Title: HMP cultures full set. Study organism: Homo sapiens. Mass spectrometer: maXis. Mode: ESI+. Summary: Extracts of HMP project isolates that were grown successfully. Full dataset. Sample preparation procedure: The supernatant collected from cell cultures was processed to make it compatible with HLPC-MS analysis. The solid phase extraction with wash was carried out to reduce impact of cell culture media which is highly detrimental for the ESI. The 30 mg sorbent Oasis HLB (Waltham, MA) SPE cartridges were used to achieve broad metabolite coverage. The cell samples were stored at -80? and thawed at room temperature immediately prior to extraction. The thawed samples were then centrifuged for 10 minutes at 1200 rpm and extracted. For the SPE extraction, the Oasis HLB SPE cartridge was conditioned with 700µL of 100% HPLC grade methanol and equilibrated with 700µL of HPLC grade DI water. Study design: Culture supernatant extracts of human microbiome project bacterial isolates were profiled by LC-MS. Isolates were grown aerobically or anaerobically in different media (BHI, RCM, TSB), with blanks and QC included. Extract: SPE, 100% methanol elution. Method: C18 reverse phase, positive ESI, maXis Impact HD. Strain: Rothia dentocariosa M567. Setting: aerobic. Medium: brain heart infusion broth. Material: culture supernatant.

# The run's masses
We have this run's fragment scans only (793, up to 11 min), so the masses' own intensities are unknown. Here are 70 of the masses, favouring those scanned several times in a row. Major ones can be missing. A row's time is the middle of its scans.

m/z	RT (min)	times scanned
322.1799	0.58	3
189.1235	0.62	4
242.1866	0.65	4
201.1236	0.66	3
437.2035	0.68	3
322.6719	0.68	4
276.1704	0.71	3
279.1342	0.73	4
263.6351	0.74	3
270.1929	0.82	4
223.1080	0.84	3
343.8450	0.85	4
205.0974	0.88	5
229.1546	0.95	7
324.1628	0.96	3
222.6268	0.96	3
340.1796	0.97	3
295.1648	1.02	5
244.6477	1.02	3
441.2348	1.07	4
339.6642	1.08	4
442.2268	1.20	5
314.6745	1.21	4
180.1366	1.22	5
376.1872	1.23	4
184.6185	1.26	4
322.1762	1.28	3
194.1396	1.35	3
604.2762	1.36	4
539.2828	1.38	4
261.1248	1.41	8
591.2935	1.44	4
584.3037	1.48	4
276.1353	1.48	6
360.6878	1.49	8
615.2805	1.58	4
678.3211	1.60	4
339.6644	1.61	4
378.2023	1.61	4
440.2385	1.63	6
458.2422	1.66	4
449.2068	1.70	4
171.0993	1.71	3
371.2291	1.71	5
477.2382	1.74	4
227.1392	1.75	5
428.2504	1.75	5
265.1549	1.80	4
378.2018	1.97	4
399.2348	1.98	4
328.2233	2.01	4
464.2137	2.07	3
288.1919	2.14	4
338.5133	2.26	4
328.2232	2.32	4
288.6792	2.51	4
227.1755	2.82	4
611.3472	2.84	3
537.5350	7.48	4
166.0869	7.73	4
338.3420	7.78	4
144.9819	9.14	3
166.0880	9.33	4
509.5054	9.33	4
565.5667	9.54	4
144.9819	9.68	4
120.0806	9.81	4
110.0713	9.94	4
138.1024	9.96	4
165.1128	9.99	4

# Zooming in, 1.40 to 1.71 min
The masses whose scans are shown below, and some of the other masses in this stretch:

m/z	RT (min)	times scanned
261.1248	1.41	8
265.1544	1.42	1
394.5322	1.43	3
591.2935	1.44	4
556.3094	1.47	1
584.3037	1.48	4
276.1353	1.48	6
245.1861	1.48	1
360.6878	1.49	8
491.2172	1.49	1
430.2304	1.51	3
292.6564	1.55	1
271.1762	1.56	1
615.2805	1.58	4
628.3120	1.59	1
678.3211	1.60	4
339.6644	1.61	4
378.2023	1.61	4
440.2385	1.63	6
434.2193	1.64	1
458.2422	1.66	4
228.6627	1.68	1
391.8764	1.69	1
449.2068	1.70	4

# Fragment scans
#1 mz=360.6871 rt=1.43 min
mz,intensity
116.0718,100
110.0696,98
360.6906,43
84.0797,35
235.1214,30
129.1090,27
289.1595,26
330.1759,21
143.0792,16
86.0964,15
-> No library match. Formula: undetermined. Small ions: 86.0964 C5H12N+, 84.0797 C5H10N+.

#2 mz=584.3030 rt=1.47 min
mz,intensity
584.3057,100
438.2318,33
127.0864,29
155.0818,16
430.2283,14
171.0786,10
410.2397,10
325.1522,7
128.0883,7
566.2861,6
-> C25H42N7O9+; most likely C25H41N7O9 as [M+H]+. No structure assigned. Likely class: Polypeptides. A better scan would help confirm this.
Assigned peaks: 127.0864 C6H11N2O+; 155.0818 C7H11N2O2+; 171.0786 C10H9N3+•; 430.2283 C18H32N5O7+; 584.3057 C25H42N7O9+ precursor

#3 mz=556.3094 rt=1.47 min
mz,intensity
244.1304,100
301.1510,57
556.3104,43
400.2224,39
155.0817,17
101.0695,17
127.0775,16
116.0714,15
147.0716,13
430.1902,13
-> C24H42N7O8+; most likely C24H41N7O8 as [M+H]+. No structure assigned. A better scan would help confirm this.
Assigned peaks: 116.0714 C5H10NO2+; 155.0817 C7H11N2O2+; 400.2224 C22H30N3O4+; 430.1902 C17H28N5O8+; 556.3104 C24H42N7O8+ precursor

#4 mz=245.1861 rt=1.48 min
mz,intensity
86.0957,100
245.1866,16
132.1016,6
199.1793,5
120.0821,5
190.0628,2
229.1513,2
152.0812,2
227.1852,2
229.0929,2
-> C12H25N2O3+; most likely C12H24N2O3 as [M+H]+. No structure assigned. Likely class: Carboxylic acids and derivatives. A better scan would help confirm this.
Assigned peaks: 86.0957 C5H12N+; 132.1016 C6H14NO2+; 199.1793 C11H23N2O+ loss of CH2O2; 245.1866 C12H25N2O3+ precursor
Possible structures for C12H24N2O3 [M+H]+ (probability): Leucylleucine, CC(C)CC(N)C(=O)NC(CC(C)C)C(=O)O 20%; H-Leu-Ile-OH, CCC(C)C(NC(=O)C(N)CC(C)C)C(=O)O 9%; other 71%

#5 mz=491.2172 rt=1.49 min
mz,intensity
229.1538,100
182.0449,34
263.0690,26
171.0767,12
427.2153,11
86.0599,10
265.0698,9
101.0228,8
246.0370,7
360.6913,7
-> Ion formula probably C20H35N4O8S+. A better scan would help confirm this.
Assigned peaks: 86.0599 C4H8NO+; 101.0228 C4H5O3+; 171.0767 C7H11N2O3+; 182.0449 C8H8NO4+; 229.1538 C11H21N2O3+; 427.2153 C19H31N4O7+ loss of CH4OS

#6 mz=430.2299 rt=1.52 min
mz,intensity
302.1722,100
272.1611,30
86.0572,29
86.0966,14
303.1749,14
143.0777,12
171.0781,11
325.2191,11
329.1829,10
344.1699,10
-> C18H32N5O7+; most likely C18H31N5O7 as [M+H]+. No structure assigned. Likely class: Carboxylic acids and derivatives. A better scan would help confirm this.
Assigned peaks: 86.0966 C5H12N+; 171.0781 C10H9N3+•

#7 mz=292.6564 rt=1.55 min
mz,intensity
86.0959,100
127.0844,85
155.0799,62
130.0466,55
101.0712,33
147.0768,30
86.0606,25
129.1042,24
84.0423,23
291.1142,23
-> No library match. Formula: undetermined. Small ions: 86.0959 C5H12N+, 86.0606 C4H8NO+.

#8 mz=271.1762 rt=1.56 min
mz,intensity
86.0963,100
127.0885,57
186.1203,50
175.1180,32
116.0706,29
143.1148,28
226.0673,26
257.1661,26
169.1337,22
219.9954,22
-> Ion formula C12H23N4O3+; adduct and structure open. A better scan would help confirm this.

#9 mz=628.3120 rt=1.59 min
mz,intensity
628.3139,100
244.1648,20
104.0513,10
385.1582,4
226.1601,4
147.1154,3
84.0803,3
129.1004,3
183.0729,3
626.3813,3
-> C27H46N7O8S+; most likely C27H45N7O8S as [M+H]+. No structure assigned. Likely class: Polypeptides. A better scan would help confirm this.
Assigned peaks: 84.0803 C5H10N+; 104.0513 C4H10NS+; 147.1154 C11H15+; 244.1648 C11H22N3O3+; 385.1582 C17H25N2O8+; 628.3139 C27H46N7O8S+ precursor
Possible structures for C27H45N7O8S [M+H]+ (probability): CSCCC(NC(=O)C(C)NC(=O)C1CCC(=O)N1)C(=O)NC(C)C(=O)N1CCCC1C(=O)NC(CCCCN)C(=O)O (in silico) 16%; other 84%

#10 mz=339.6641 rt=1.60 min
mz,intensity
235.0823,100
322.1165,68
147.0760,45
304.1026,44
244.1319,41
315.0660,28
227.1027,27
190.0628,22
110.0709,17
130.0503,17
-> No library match. Formula: undetermined.

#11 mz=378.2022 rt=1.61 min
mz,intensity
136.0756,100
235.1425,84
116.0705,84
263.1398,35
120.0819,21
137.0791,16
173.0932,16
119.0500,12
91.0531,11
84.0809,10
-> [M+H]+ of C19H27N3O5; a weak lead is Tyr-Val-Pro, CC(C)C(NC(=O)C(N)Cc1ccc(O)cc1)C(=O)N1CCCC1C(=O)O or something close to it. Likely class: Carboxylic acids and derivatives. A better scan would help confirm this.
Assigned peaks: 84.0809 C5H10N+; 91.0531 C7H7+; 116.0705 C5H10NO2+; 119.0500 C8H7O+; 136.0756 C8H10NO+; 173.0932 C10H11N3+•; 235.1425 C13H19N2O2+; 263.1398 C14H19N2O3+

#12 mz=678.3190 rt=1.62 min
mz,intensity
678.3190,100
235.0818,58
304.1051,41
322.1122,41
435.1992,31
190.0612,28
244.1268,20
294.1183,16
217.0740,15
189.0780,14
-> Ion formula probably C29H44N9O10+.
Assigned peaks: 190.0612 C9H8N3O2+; 217.0740 C15H9N2+; 678.3190 C29H44N9O10+ precursor

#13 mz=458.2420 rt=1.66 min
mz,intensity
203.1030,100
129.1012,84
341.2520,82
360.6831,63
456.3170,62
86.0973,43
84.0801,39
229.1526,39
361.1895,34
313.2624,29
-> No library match. Formula: undetermined. Small ions: 86.0973 C5H12N+, 84.0801 C5H10N+.

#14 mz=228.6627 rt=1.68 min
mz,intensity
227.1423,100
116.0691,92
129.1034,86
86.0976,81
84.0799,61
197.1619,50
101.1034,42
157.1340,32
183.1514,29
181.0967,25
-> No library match. Formula: undetermined.

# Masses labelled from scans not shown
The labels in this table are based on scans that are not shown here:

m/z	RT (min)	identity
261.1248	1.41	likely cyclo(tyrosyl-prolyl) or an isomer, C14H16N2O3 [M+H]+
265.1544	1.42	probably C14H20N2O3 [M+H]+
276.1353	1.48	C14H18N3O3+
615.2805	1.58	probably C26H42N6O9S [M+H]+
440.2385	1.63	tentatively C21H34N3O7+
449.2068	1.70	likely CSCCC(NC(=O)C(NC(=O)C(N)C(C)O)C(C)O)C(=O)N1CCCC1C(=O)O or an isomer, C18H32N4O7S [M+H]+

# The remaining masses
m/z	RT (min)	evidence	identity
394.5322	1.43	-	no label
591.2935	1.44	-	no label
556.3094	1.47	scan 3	probably C24H41N7O8 [M+H]+
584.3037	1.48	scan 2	probably C25H41N7O9 [M+H]+
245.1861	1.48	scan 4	probably C12H24N2O3 [M+H]+
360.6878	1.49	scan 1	no label
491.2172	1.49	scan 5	tentatively C20H35N4O8S+
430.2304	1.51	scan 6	probably C18H31N5O7 [M+H]+
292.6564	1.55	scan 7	no label
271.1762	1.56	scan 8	probably C12H23N4O3+
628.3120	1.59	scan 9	probably C27H45N7O8S [M+H]+
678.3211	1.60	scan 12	tentatively C29H44N9O10+
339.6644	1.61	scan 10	no label
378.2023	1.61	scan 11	tentatively Tyr-Val-Pro or an isomer, C19H27N3O5 [M+H]+
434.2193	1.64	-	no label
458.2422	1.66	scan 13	no label
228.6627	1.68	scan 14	no label
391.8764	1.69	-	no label